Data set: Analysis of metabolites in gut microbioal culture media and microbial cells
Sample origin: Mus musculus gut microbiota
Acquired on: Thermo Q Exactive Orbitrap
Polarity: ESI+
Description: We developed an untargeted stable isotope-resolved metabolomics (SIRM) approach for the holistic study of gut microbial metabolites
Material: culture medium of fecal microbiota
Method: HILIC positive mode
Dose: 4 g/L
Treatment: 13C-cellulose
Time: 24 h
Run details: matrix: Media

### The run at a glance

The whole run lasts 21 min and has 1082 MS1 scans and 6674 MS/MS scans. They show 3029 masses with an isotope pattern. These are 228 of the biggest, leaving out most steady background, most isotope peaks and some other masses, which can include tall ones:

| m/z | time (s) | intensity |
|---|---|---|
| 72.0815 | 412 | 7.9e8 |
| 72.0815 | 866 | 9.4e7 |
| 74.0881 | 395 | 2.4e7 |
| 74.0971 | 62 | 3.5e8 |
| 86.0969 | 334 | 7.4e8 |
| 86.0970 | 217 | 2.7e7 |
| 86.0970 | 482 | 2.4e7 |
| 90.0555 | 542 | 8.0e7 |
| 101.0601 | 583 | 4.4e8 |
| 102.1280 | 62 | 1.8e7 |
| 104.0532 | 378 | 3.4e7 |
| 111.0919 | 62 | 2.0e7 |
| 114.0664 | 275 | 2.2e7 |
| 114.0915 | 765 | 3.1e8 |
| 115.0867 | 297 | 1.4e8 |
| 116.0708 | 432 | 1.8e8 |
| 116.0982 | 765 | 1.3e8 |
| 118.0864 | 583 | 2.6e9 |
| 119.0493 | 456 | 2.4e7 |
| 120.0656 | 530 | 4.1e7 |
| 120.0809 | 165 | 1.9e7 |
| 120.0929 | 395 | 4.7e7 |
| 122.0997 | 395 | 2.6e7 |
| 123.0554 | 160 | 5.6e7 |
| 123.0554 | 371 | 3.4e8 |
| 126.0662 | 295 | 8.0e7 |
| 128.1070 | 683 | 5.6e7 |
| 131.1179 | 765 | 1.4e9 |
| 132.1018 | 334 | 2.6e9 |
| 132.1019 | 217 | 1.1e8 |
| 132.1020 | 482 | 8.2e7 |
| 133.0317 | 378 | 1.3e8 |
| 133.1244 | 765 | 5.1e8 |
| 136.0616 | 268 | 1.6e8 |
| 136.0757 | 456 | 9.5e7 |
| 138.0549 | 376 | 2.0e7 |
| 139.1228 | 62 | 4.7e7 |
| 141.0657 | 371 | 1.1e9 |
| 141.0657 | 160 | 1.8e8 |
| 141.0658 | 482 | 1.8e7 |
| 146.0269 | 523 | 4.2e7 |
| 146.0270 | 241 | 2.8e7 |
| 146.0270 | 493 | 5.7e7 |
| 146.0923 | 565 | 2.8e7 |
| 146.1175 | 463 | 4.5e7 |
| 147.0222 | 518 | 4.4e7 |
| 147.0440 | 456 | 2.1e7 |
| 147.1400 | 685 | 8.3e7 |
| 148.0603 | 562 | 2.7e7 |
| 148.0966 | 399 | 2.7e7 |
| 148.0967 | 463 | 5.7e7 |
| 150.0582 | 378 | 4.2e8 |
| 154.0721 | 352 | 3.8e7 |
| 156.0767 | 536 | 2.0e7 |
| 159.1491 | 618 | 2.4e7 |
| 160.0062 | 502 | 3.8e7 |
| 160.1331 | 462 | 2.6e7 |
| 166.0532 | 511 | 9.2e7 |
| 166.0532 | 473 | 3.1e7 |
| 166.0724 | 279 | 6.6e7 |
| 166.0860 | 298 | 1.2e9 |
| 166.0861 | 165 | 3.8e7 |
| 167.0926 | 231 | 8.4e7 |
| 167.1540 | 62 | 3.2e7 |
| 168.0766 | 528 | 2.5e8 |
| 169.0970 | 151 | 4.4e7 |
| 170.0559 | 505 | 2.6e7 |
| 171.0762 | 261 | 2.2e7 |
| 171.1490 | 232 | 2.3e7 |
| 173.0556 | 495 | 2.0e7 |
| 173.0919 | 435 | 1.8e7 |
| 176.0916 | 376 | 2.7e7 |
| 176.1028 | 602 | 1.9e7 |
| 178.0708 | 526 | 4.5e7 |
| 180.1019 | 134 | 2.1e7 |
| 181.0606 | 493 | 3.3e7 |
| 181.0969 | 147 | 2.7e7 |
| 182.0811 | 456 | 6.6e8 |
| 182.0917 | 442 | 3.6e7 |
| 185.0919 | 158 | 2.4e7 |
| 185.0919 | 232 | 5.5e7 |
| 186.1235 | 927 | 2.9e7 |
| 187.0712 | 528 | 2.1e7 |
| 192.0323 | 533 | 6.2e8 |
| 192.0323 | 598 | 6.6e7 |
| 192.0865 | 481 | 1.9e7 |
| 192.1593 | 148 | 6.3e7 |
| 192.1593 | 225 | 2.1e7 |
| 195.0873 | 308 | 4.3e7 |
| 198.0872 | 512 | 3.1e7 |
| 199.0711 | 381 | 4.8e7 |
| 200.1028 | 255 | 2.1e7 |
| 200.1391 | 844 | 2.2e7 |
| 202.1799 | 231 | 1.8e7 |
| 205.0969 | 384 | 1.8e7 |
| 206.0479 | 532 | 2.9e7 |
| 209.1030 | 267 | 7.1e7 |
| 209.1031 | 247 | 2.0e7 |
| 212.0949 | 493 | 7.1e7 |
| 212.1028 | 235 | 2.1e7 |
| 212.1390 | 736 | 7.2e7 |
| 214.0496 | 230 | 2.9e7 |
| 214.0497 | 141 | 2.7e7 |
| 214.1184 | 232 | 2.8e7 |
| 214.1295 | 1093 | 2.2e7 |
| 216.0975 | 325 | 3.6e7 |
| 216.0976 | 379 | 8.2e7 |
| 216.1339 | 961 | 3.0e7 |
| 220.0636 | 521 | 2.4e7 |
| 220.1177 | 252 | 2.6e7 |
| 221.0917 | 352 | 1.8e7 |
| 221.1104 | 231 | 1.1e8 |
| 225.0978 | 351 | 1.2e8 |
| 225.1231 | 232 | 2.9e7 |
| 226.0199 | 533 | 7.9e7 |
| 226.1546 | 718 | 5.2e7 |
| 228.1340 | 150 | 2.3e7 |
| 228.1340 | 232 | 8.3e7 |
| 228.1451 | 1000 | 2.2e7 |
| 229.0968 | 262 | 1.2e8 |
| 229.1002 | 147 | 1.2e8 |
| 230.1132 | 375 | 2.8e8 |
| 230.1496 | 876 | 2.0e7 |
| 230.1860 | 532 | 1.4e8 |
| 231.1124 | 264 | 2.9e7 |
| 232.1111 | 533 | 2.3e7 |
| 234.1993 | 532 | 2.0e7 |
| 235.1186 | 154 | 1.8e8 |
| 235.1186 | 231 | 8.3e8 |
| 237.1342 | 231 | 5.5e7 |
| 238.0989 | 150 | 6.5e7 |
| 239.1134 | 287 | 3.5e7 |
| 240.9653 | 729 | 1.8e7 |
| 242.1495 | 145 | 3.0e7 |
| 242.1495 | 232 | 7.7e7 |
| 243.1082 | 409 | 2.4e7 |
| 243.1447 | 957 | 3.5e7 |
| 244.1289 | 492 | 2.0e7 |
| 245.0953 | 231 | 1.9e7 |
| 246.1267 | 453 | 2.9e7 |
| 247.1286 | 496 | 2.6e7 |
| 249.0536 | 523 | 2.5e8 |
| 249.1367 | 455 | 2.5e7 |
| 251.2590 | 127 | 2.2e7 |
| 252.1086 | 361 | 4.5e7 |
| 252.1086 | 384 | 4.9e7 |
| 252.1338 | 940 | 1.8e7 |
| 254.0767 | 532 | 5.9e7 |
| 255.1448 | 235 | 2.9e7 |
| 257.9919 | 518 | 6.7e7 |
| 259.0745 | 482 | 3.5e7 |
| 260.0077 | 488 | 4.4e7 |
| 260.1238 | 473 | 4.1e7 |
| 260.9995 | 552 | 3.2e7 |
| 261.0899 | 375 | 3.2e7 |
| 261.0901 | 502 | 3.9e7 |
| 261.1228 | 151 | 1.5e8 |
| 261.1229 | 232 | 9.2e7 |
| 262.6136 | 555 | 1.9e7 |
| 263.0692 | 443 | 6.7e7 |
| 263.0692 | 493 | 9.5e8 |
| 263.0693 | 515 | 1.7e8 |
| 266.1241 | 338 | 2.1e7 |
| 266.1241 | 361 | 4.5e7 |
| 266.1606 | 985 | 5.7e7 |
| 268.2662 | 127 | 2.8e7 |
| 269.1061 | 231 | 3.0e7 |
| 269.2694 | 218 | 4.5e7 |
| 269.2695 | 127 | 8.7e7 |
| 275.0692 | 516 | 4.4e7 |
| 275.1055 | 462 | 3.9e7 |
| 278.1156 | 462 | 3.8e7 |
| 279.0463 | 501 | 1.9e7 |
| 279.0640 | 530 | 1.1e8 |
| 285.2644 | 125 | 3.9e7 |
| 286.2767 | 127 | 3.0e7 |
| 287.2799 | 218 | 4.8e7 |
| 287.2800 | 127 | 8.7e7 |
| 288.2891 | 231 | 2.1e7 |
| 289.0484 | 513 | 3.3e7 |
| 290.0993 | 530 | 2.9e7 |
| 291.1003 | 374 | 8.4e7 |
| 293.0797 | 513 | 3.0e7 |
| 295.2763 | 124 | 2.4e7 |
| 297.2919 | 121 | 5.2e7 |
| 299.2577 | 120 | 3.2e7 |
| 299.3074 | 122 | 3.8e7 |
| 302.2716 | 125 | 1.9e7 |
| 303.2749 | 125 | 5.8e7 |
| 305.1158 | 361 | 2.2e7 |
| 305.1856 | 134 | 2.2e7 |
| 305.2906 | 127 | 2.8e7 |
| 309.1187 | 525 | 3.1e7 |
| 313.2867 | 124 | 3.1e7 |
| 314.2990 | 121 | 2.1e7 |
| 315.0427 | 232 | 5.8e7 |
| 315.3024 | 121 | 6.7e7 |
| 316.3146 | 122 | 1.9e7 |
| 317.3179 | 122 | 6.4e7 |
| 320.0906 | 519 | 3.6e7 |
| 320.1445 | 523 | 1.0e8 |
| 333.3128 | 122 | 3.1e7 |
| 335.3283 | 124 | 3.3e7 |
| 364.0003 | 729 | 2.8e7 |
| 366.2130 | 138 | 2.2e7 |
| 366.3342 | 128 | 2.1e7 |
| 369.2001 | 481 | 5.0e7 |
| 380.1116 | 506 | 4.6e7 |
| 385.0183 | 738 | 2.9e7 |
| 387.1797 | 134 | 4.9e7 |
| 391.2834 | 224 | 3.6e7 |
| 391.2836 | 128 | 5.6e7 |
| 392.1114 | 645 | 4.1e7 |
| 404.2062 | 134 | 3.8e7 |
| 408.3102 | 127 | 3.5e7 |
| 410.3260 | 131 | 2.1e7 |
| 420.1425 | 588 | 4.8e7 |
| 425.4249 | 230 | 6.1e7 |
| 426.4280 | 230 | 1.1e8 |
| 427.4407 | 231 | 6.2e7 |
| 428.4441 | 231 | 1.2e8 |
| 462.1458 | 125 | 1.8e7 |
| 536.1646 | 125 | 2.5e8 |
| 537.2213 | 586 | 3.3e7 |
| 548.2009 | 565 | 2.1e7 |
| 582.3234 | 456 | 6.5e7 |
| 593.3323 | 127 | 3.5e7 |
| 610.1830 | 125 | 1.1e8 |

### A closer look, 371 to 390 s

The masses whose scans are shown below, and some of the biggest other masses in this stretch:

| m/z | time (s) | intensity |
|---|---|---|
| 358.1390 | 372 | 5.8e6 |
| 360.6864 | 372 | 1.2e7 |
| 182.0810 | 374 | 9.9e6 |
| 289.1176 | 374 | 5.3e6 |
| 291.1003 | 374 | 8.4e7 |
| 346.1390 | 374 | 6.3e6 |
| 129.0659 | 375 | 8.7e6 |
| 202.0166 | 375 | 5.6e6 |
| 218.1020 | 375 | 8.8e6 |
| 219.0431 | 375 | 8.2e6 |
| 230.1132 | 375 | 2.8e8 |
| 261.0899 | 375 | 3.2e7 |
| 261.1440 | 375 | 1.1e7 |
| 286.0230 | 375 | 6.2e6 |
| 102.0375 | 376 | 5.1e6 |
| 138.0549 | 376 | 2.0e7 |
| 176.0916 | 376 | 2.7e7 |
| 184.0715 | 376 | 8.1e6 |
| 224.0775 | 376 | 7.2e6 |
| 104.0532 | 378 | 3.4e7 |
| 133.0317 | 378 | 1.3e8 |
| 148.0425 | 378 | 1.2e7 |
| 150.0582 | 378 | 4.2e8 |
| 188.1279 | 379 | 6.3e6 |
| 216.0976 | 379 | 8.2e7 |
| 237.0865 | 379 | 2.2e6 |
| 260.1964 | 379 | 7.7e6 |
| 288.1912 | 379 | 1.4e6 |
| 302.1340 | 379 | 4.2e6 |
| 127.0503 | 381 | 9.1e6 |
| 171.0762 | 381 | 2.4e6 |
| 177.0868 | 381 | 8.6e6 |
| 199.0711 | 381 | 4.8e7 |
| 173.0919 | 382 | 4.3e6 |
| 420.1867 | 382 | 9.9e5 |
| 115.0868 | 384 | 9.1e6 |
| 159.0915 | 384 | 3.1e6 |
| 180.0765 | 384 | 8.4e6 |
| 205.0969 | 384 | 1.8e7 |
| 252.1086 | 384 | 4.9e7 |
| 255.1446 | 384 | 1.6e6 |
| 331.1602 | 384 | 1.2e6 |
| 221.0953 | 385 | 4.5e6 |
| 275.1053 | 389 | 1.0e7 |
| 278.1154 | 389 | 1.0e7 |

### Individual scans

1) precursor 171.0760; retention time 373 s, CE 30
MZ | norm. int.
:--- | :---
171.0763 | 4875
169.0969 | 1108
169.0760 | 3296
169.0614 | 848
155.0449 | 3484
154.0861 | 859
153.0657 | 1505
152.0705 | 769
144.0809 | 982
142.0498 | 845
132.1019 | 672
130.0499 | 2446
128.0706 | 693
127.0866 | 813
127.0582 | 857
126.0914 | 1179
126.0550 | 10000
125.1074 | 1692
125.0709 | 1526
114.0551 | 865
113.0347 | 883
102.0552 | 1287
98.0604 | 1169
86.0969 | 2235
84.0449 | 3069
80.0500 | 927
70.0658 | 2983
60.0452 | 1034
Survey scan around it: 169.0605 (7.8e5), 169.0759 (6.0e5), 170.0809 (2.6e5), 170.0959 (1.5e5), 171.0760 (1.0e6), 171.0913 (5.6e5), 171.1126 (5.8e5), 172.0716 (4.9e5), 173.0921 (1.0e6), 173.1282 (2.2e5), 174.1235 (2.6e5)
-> Best ion formula, uncertain: C7H11N2O3+. Estimated probability 0.78. The spectrum may be mixed.
Annotated peaks: m/z 171.0763 C7H11N2O3+ (precursor); m/z 155.0449 C6H7N2O3+ (CH4 lost); m/z 153.0657 C7H9N2O2+ (H2O lost); m/z 142.0498 C6H8NO3+ (CH3N lost); m/z 130.0499 C5H8NO3+ (C2H3N lost); m/z 128.0706 C6H10NO2+ (HNCO lost); m/z 127.0866 C6H11N2O+ (CO2 lost); m/z 126.0550 C6H8NO2+ (CH3NO lost); m/z 125.0709 C6H9N2O+ (CH2O2 lost); m/z 114.0551 C5H8NO2+ (C2H3NO lost); m/z 113.0347 C4H5N2O2+ (C3H6O lost); m/z 102.0552 C4H8NO2+ (C3H3NO lost); m/z 98.0604 C5H8NO+ (C2H3NO2 lost); m/z 84.0449 C4H6NO+ (C3H5NO2 lost); m/z 80.0500 C5H6N+ (C2H5NO3 lost); m/z 70.0658 C4H8N+; m/z 60.0452 C2H6NO+

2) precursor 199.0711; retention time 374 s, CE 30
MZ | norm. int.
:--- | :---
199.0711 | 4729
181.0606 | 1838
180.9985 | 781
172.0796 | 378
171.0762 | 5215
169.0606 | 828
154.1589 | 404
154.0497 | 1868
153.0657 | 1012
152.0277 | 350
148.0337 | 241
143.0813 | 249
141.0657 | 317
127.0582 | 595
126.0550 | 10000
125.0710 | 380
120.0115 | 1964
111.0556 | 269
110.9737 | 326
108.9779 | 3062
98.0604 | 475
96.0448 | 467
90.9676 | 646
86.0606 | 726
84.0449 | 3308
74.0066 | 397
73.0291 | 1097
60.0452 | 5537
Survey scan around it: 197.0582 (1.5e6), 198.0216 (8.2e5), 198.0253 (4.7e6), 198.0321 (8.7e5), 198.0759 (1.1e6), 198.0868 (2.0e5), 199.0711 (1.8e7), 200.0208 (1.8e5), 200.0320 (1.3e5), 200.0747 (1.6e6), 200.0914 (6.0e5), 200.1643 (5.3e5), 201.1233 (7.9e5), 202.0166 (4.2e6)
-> Composition C8H11N2O4+; not identified further. Estimated probability 0.99.
Annotated peaks: m/z 199.0711 C8H11N2O4+ (precursor); m/z 181.0606 C8H9N2O3+ (H2O lost); m/z 171.0762 C7H11N2O3+ (CO lost); m/z 169.0606 C7H9N2O3+ (CH2O lost); m/z 154.0497 C7H8NO3+ (CH3NO lost); m/z 153.0657 C7H9N2O2+ (CH2O2 lost); m/z 126.0550 C6H8NO2+ (C2H3NO2 lost); m/z 98.0604 C5H8NO+; m/z 96.0448 C5H6NO+; m/z 86.0606 C4H8NO+; m/z 84.0449 C4H6NO+; m/z 73.0291 C3H5O2+; m/z 60.0452 C2H6NO+

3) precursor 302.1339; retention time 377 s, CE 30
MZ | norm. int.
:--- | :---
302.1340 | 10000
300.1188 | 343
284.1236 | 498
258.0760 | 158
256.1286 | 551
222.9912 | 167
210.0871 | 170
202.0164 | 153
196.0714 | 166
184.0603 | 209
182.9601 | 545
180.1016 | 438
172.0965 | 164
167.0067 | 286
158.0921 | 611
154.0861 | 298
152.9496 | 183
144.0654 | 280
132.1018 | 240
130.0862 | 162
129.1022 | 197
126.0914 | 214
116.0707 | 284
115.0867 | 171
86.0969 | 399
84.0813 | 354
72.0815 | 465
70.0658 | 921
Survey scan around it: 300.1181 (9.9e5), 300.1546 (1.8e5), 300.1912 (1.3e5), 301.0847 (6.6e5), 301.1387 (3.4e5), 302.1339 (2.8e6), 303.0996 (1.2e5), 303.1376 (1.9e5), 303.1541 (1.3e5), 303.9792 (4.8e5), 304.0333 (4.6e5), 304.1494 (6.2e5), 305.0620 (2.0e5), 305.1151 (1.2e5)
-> Best ion formula, uncertain: C12H20N3O6+. Estimated probability 0.86.
Annotated peaks: m/z 302.1340 C12H20N3O6+ (precursor); m/z 284.1236 C12H18N3O5+ (H2O lost); m/z 256.1286 C11H18N3O4+ (CH2O2 lost); m/z 210.0871 C9H12N3O3+ (C3H8O3 lost); m/z 196.0714 C8H10N3O3+; m/z 184.0603 C8H10NO4+; m/z 180.1016 C10H14NO2+; m/z 172.0965 C8H14NO3+; m/z 158.0921 C6H12N3O2+; m/z 154.0861 C8H12NO2+; m/z 144.0654 C6H10NO3+; m/z 132.1018 C6H14NO2+; m/z 130.0862 C6H12NO2+; m/z 129.1022 C6H13N2O+; m/z 126.0914 C7H12NO+; m/z 116.0707 C5H10NO2+; m/z 115.0867 C5H11N2O+; m/z 86.0969 C5H12N+; m/z 84.0813 C5H10N+; m/z 72.0815 C4H10N+; m/z 70.0658 C4H8N+
Candidates for C12H19N3O6 [M+H]+, with the chance of each: Glypromate, NCC(=O)N1CCCC1C(=O)NC(CCC(=O)O)C(=O)O 0.23; not listed 0.77

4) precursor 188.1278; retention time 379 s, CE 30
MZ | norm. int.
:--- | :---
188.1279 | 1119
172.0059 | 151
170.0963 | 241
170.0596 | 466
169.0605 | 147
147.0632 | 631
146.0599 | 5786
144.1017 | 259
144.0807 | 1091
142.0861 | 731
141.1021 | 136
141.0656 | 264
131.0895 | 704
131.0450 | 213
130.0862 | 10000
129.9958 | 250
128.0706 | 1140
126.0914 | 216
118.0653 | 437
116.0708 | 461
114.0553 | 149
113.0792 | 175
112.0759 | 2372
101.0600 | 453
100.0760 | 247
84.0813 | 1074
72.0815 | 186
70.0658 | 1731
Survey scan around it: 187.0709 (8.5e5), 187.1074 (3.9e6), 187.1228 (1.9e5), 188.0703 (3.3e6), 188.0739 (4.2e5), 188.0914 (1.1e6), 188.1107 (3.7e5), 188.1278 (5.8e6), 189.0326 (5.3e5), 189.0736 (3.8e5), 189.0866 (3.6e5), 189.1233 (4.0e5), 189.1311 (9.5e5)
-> C9H18NO3+; most likely C9H17NO3 as [M+H]+. No structure assigned. Estimated probability 0.75.
Annotated peaks: m/z 188.1279 C9H18NO3+ (precursor); m/z 142.0861 C7H12NO2+ (C2H6O lost); m/z 130.0862 C6H12NO2+ (C3H6O lost); m/z 128.0706 C6H10NO2+ (C3H8O lost); m/z 118.0653 C8H8N+; m/z 116.0708 C5H10NO2+ (C4H8O lost); m/z 112.0759 C6H10NO+ (C3H8O2 lost); m/z 101.0600 C5H9O2+ (C4H9NO lost); m/z 84.0813 C5H10N+; m/z 70.0658 C4H8N+

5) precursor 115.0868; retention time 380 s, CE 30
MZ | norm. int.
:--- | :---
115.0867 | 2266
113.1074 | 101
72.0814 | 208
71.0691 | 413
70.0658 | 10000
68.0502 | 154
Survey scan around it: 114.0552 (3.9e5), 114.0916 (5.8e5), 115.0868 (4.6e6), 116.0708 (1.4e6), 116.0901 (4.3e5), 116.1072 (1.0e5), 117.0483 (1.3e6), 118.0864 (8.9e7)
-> C5H11N2O+; most likely C5H10N2O as [M+H]+. No structure assigned. Estimated probability 0.92.
Annotated peaks: m/z 115.0867 C5H11N2O+ (precursor); m/z 70.0658 C4H8N+ (CH3NO lost)
Candidates, with the chance of each: 3-aminopiperidin-2-one, NC1CCCNC1=O as [M+H]+ 0.12; Ornithine, NCCCC(N)C(=O)O as [M+H-H2O]+ 0.12; prolinamide, NC(=O)C1CCCN1 as [M+H]+ 0.11; not listed 0.65

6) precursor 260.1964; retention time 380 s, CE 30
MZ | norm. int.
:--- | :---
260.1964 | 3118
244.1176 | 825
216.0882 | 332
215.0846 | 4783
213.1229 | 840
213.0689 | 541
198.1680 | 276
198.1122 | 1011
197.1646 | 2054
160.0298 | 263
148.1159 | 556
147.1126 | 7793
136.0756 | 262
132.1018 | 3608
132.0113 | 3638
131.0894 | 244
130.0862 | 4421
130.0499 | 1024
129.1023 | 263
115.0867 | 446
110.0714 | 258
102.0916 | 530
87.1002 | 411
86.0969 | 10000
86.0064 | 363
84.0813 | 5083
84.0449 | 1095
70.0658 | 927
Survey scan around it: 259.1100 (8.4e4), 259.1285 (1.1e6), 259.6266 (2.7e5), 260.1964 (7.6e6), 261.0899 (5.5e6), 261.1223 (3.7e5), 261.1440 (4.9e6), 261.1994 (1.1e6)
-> C12H26N3O3+; most likely C12H25N3O3 as [M+H]+. No structure assigned. Estimated probability 0.96. Likely class: Carboxylic acids and derivatives.
Annotated peaks: m/z 260.1964 C12H26N3O3+ (precursor); m/z 197.1646 C11H21N2O+ (CH5NO2 lost); m/z 147.1126 C6H15N2O2+; m/z 132.1018 C6H14NO2+; m/z 130.0862 C6H12NO2+; m/z 130.0499 C5H8NO3+; m/z 115.0867 C5H11N2O+; m/z 102.0916 C5H12NO+; m/z 86.0969 C5H12N+; m/z 84.0813 C5H10N+; m/z 84.0449 C4H6NO+; m/z 70.0658 C4H8N+

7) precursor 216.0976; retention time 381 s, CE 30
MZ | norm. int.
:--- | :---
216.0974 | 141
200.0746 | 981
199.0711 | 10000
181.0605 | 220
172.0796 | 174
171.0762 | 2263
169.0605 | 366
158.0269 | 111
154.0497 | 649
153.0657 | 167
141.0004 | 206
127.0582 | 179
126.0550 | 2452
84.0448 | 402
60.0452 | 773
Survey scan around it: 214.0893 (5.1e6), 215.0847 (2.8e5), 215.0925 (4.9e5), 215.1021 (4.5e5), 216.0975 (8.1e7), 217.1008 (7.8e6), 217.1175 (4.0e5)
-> Composition C8H14N3O4+; not identified further. Estimated probability 1.00.
Annotated peaks: m/z 216.0974 C8H14N3O4+ (precursor); m/z 199.0711 C8H11N2O4+ (NH3 lost); m/z 171.0762 C7H11N2O3+ (CH3NO lost); m/z 154.0497 C7H8NO3+ (CH6N2O lost); m/z 126.0550 C6H8NO2+ (C2H6N2O2 lost); m/z 84.0448 C4H6NO+; m/z 60.0452 C2H6NO+

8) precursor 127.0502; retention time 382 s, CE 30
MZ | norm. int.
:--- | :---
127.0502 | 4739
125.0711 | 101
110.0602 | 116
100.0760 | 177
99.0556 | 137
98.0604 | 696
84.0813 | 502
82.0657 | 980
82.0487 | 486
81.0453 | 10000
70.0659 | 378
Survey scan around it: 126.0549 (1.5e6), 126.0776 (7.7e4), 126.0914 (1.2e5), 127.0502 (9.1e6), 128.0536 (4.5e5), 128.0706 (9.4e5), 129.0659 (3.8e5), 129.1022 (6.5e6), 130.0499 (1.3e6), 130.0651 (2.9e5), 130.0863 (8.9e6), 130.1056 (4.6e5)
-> Tentatively 4-imidazoleacetic acid, O=C(O)Cc1cnc[nH]1 (C5H6N2O2, [M+H]+). Estimated probability 0.51.
Annotated peaks: m/z 127.0502 C5H7N2O2+ (precursor); m/z 81.0453 C4H5N2+ (CH2O2 lost)
Candidates for C5H6N2O2 [M+H]+, with the chance of each: 4-imidazoleacetic acid, O=C(O)Cc1cnc[nH]1 0.51; not listed 0.49

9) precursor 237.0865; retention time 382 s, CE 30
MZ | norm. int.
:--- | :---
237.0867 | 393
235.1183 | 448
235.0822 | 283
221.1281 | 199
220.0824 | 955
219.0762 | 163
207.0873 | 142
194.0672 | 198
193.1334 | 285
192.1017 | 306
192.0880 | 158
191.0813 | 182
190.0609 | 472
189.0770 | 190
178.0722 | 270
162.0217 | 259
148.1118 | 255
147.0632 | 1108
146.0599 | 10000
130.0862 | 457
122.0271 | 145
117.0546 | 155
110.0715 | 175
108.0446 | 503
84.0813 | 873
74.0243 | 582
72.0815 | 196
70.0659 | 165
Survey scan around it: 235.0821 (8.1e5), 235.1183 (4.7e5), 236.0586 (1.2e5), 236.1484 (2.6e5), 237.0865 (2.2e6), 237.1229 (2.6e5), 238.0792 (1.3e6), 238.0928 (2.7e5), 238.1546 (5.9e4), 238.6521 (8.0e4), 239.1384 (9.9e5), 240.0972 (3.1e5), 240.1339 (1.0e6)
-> C11H13N2O4+; most likely C11H12N2O4 as [M+H]+. No structure assigned. Estimated probability 0.89.
Annotated peaks: m/z 237.0867 C11H13N2O4+ (precursor); m/z 146.0599 C9H8NO+ (C2H5NO3 lost); m/z 108.0446 C6H6NO+; m/z 84.0813 C5H10N+; m/z 74.0243 C2H4NO2+
Candidates for C11H12N2O4 [M+H]+, with the chance of each: 3-(3-hydroxy-2-oxo-2,3-dihydro-1H-indol-3-yl)-alanine, NC(CC1(O)C(=O)Nc2ccccc21)C(=O)O 0.23; O=C(O)C1CC2(O)c3ccccc3NC2(O)N1 0.04; not listed 0.73

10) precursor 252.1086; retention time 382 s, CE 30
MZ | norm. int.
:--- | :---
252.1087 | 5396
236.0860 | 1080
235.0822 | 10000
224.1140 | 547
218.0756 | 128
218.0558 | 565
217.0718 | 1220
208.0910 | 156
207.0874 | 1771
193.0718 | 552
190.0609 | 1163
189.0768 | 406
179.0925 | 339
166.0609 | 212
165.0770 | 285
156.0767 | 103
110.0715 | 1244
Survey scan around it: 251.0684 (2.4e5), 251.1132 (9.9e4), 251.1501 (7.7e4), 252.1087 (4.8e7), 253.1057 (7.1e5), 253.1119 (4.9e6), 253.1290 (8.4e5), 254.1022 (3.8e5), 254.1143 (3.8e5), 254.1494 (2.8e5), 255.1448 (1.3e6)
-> C10H14N5O3+; most likely C10H13N5O3 as [M+H]+. No structure assigned. Estimated probability 0.84. Likely class: Carboxylic acids and derivatives.
Annotated peaks: m/z 252.1087 C10H14N5O3+ (precursor); m/z 235.0822 C10H11N4O3+ (NH3 lost); m/z 224.1140 C9H14N5O2+ (CO lost); m/z 217.0718 C10H9N4O2+ (H2O + NH3 lost); m/z 207.0874 C9H11N4O2+ (CH3NO lost); m/z 193.0718 C8H9N4O2+ (C2H5NO lost); m/z 190.0609 C9H8N3O2+ (CH6N2O lost); m/z 189.0768 C9H9N4O+ (CH5NO2 lost); m/z 110.0715 C5H8N3+
Candidates, with the chance of each: NC(=O)CC1NC(=O)C(Cc2cnc[nH]2)NC1=O as [M+H]+ (in silico) 0.20; Asparaginyl-Histidine, NC(=O)CC(N)C(=O)NC(Cc1c[nH]cn1)C(=O)O as [M+H-H2O]+ 0.04; not listed 0.76

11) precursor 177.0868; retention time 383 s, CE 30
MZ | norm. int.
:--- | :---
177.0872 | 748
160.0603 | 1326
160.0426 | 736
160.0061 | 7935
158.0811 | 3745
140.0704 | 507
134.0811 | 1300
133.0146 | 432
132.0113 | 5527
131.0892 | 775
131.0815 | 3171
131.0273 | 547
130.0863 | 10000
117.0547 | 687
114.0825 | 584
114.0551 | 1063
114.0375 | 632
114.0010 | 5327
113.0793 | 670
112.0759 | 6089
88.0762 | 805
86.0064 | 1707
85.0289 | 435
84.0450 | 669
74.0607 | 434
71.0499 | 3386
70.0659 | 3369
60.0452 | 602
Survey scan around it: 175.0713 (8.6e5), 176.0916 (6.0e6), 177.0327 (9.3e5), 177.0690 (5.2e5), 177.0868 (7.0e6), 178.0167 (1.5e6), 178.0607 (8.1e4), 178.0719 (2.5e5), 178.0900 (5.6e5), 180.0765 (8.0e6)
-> C6H13N2O4+; most likely C6H12N2O4 as [M+H]+. No structure assigned.

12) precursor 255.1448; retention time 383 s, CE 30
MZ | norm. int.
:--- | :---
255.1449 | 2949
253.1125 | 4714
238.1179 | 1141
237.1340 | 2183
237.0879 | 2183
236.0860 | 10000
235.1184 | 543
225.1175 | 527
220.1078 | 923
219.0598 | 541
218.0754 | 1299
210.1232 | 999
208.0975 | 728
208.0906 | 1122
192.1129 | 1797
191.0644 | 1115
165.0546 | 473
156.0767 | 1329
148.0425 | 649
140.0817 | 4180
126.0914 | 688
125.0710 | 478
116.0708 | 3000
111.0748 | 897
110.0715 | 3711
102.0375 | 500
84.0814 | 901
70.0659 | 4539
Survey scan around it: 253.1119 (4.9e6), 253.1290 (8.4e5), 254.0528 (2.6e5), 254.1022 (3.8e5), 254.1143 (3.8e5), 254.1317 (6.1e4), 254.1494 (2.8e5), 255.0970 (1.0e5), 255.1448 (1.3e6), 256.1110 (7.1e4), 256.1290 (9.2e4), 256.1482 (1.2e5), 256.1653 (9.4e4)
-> Best ion formula, uncertain: C11H19N4O3+. Estimated probability 0.65.
Annotated peaks: m/z 255.1449 C11H19N4O3+ (precursor); m/z 238.1179 C11H16N3O3+ (NH3 lost); m/z 237.1340 C11H17N4O2+ (H2O lost); m/z 220.1078 C11H14N3O2+ (H2O + NH3 lost); m/z 210.1232 C10H16N3O2+ (CH3NO lost); m/z 192.1129 C10H14N3O+ (CH5NO2 lost); m/z 165.0546 C9H9O3+ (C2H10N4 lost); m/z 156.0767 C6H10N3O2+ (C5H9NO lost); m/z 140.0817 C6H10N3O+; m/z 126.0914 C7H12NO+; m/z 125.0710 C6H9N2O+; m/z 116.0708 C5H10NO2+; m/z 110.0715 C5H8N3+; m/z 84.0814 C5H10N+; m/z 70.0659 C4H8N+
Candidates for C11H18N4O3 [M+H]+, with the chance of each: Argpyrimidine, Cc1nc(NCCCC(N)C(=O)O)nc(C)c1O 0.20; not listed 0.80

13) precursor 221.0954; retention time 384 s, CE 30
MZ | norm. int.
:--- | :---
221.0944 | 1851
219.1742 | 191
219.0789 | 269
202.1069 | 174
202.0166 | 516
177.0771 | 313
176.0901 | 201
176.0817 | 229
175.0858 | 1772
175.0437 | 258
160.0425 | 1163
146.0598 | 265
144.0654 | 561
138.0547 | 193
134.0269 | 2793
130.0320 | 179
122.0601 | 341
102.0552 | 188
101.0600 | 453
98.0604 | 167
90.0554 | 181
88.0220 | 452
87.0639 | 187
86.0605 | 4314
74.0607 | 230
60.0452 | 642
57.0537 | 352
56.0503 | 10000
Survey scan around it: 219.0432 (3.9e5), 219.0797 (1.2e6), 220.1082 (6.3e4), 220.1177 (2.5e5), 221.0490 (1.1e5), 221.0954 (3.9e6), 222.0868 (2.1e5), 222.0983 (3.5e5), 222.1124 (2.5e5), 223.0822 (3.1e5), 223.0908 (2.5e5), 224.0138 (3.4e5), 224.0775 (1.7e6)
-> C8H17N2O3S+; most likely C8H16N2O3S as [M+H]+. No structure assigned. Estimated probability 0.85.
Annotated peaks: m/z 221.0944 C8H17N2O3S+ (precursor); m/z 160.0425 C6H10NO2S+ (C2H7NO lost); m/z 144.0654 C6H10NO3+ (C2H7NS lost); m/z 134.0269 C4H8NO2S+ (C4H9NO lost); m/z 101.0600 C5H9O2+; m/z 88.0220 C3H6NS+; m/z 86.0605 C4H8NO+; m/z 60.0452 C2H6NO+; m/z 56.0503 C3H6N+
Candidates for C8H16N2O3S [M+H]+, with the chance of each: S-(2-acetamidoethyl)-homocysteine, CC(=O)NCCSCCC(N)C(=O)O 0.22; CC(=O)NC(CCSCCN)C(=O)O (in silico) 0.11; not listed 0.67

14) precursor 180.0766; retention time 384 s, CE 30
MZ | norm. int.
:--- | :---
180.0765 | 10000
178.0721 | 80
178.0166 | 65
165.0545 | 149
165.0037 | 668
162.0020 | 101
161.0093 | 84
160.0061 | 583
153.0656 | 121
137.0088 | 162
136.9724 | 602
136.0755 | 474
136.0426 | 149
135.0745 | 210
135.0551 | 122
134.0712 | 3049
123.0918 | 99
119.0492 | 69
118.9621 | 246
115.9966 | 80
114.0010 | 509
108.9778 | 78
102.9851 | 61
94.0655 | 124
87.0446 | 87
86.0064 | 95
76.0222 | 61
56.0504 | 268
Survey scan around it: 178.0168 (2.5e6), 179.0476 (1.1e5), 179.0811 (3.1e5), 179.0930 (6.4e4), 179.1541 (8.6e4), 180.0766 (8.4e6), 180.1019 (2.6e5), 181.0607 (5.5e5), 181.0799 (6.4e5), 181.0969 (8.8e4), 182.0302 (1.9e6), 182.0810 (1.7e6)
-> Composition C8H10N3O2+; not identified further. Estimated probability 0.94.
Annotated peaks: m/z 180.0765 C8H10N3O2+ (precursor); m/z 134.0712 C7H8N3+ (CH2O2 lost); m/z 94.0655 C6H8N+ (C2H2N2O2 lost); m/z 56.0504 C3H6N+
Candidates for C8H9N3O2 [M+H]+, with the chance of each: 5,6,7,8-tetrahydropyrido[3,4-b]pyrazine-7-carboxylic acid, O=C(O)C1Cc2nccnc2CN1 0.31; not listed 0.69

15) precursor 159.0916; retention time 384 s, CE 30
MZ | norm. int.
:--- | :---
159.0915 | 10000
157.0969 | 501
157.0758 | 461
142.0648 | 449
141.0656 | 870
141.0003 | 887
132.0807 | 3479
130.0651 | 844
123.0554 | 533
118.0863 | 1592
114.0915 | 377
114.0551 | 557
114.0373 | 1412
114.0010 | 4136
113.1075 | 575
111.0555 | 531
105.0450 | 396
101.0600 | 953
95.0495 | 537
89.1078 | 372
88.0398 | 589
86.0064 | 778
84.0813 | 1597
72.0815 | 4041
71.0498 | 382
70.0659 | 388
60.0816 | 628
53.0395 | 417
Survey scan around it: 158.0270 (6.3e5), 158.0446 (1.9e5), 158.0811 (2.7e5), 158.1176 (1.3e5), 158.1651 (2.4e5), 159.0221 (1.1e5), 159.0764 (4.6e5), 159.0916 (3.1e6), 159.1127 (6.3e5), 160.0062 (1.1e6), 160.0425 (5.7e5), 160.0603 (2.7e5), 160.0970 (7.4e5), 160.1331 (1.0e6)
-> Best ion formula, uncertain: C10H11N2+.

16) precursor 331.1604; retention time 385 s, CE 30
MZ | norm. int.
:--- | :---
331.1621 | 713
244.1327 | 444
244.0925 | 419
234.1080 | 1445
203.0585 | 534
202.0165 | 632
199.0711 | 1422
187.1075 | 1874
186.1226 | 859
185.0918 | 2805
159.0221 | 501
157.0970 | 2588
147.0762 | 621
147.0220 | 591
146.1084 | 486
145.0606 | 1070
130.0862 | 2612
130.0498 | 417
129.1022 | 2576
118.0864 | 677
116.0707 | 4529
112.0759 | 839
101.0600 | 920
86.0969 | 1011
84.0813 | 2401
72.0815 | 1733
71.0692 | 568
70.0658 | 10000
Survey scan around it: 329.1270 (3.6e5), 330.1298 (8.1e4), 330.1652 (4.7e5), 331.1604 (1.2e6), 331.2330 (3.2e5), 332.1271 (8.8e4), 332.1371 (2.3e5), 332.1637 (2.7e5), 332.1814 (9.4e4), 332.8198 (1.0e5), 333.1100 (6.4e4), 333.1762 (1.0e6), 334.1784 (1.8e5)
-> C13H23N4O6+; most likely C13H22N4O6 as [M+H]+. No structure assigned. Estimated probability 0.80.
Annotated peaks: m/z 331.1621 C13H23N4O6+ (precursor); m/z 244.0925 C9H14N3O5+ (C4H9NO lost); m/z 234.1080 C8H16N3O5+ (C5H7NO lost); m/z 199.0711 C8H11N2O4+; m/z 187.1075 C8H15N2O3+; m/z 185.0918 C8H13N2O3+; m/z 157.0970 C7H13N2O2+; m/z 147.0762 C5H11N2O3+; m/z 145.0606 C5H9N2O3+; m/z 130.0862 C6H12NO2+; m/z 130.0498 C5H8NO3+; m/z 129.1022 C6H13N2O+; m/z 118.0864 C5H12NO2+; m/z 116.0707 C5H10NO2+; m/z 112.0759 C6H10NO+; m/z 101.0600 C5H9O2+; m/z 86.0969 C5H12N+; m/z 84.0813 C5H10N+; m/z 72.0815 C4H10N+; m/z 70.0658 C4H8N+
Candidates for C13H22N4O6 [M+H]+, with the chance of each: CC(NC(=O)CNC(=O)C(CO)NC(=O)C1CCCN1)C(=O)O (in silico) 0.13; not listed 0.87

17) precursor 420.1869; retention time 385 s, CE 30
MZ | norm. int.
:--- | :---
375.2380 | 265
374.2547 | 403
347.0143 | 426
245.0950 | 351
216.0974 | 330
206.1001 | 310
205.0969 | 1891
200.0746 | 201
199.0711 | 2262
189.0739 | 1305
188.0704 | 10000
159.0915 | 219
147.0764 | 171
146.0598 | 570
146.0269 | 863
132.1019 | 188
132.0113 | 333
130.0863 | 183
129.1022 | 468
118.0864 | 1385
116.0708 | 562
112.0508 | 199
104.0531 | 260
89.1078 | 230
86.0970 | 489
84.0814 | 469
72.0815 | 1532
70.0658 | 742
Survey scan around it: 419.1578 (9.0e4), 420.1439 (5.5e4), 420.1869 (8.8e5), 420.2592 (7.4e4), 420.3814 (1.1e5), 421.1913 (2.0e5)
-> By mass alone: 118.0864 C5H12NO2+, 116.0708 C5H10NO2+, 72.0815 C4H10N+, 70.0658 C4H8N+.

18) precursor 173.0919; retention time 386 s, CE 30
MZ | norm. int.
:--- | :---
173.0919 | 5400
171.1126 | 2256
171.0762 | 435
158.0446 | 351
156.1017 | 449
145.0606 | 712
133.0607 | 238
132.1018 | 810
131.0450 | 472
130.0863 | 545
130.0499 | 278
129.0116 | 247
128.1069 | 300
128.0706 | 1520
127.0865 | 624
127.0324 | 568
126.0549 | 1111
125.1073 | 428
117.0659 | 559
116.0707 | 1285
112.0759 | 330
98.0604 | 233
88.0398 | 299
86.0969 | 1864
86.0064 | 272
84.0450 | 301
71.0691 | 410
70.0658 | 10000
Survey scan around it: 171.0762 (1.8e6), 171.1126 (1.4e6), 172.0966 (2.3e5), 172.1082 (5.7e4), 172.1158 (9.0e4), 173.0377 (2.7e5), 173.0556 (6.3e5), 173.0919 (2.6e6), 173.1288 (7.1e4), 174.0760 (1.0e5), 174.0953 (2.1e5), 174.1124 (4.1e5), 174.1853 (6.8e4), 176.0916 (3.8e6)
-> C7H13N2O3+; most likely C7H12N2O3 as [M+H]+. No structure assigned. Estimated probability 0.75.
Annotated peaks: m/z 173.0919 C7H13N2O3+ (precursor); m/z 145.0606 C5H9N2O3+ (C2H4 lost); m/z 131.0450 C4H7N2O3+ (C3H6 lost); m/z 130.0863 C6H12NO2+ (HNCO lost); m/z 128.0706 C6H10NO2+ (CH3NO lost); m/z 127.0865 C6H11N2O+ (CH2O2 lost); m/z 126.0549 C6H8NO2+ (CH5NO lost); m/z 117.0659 C4H9N2O2+ (C3H4O lost); m/z 116.0707 C5H10NO2+ (C2H3NO lost); m/z 86.0969 C5H12N+ (C2HNO3 lost); m/z 70.0658 C4H8N+

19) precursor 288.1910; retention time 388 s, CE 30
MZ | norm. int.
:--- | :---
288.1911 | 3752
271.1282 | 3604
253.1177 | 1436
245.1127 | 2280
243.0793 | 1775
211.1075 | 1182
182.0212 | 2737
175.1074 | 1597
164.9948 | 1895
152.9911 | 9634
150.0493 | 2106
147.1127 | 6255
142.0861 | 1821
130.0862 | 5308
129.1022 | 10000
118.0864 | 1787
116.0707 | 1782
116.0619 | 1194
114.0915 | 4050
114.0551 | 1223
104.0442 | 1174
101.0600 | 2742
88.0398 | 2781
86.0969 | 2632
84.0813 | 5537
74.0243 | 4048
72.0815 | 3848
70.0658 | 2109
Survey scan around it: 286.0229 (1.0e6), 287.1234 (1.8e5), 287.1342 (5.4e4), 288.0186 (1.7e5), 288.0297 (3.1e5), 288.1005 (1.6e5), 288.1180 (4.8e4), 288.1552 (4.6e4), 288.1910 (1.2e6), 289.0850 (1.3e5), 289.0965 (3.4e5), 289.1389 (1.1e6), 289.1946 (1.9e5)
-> C13H26N3O4+; most likely C13H25N3O4 as [M+H]+. No structure assigned. A better scan would help confirm this. Estimated probability 0.73.
Annotated peaks: m/z 288.1911 C13H26N3O4+ (precursor); m/z 211.1075 C10H15N2O3+; m/z 175.1074 C7H15N2O3+; m/z 147.1127 C6H15N2O2+; m/z 142.0861 C7H12NO2+; m/z 130.0862 C6H12NO2+; m/z 129.1022 C6H13N2O+; m/z 118.0864 C5H12NO2+; m/z 116.0707 C5H10NO2+; m/z 116.0619 C9H8+•; m/z 114.0915 C6H12NO+; m/z 114.0551 C5H8NO2+; m/z 101.0600 C5H9O2+; m/z 88.0398 C3H6NO2+; m/z 86.0969 C5H12N+; m/z 84.0813 C5H10N+; m/z 74.0243 C2H4NO2+; m/z 72.0815 C4H10N+; m/z 70.0658 C4H8N+

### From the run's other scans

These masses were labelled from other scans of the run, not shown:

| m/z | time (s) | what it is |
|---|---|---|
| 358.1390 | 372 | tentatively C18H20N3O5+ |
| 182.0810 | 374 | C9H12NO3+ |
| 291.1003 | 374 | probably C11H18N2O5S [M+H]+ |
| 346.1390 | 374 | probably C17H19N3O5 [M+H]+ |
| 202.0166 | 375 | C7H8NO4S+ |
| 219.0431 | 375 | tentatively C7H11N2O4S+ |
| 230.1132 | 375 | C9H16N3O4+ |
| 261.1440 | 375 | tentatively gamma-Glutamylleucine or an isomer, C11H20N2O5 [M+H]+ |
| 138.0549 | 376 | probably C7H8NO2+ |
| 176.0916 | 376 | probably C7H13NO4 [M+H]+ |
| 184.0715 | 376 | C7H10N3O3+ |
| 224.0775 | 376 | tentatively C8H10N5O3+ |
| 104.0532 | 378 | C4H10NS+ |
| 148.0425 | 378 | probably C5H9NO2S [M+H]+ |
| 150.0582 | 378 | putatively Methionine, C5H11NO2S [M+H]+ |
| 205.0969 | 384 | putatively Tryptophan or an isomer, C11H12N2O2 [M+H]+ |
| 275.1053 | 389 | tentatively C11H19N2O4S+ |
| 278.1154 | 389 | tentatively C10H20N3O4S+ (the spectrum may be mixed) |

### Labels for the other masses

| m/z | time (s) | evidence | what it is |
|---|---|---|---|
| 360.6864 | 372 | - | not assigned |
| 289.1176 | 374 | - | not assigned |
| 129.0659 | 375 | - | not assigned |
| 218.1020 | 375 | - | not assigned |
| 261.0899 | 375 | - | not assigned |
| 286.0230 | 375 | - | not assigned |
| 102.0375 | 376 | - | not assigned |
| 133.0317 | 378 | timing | probably [M+H-NH3]+ of the molecule that gives 150.0582 (putatively Methionine) |
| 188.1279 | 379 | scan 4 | probably C9H17NO3 [M+H]+ |
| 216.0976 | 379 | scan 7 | C8H14N3O4+ |
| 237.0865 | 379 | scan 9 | probably C11H12N2O4 [M+H]+ |
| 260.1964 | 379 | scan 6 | probably C12H25N3O3 [M+H]+ |
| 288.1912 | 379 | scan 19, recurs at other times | probably C13H25N3O4 [M+H]+ (perhaps background, or a peak's tail) |
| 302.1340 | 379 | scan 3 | tentatively C12H20N3O6+ |
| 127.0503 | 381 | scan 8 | tentatively 4-imidazoleacetic acid, C5H6N2O2 [M+H]+ |
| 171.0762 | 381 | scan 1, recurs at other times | tentatively C7H11N2O3+ (the spectrum may be mixed) (perhaps background, or a peak's tail) |
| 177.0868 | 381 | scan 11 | probably C6H12N2O4 [M+H]+ |
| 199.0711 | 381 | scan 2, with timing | C8H11N2O4+, probably an in-source fragment of the molecule that gives 216.0976 (C8H14N3O4+) |
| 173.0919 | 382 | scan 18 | probably C7H12N2O3 [M+H]+ |
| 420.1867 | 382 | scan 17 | not assigned |
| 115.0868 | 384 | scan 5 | probably C5H10N2O [M+H]+ |
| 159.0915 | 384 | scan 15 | tentatively C10H11N2+ |
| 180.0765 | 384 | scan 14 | C8H10N3O2+ |
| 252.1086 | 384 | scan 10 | probably C10H13N5O3 [M+H]+ |
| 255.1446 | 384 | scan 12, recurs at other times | tentatively C11H19N4O3+ (perhaps background, or a peak's tail) |
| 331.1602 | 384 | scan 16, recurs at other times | probably C13H22N4O6 [M+H]+ (perhaps background, or a peak's tail) |
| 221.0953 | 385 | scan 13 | probably C8H16N2O3S [M+H]+ |

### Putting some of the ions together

- At 378 s, 2 masses probably come from one molecule, putatively Methionine (C5H11NO2S): 150.0582 [M+H]+ and 133.0317 [M+H-NH3]+.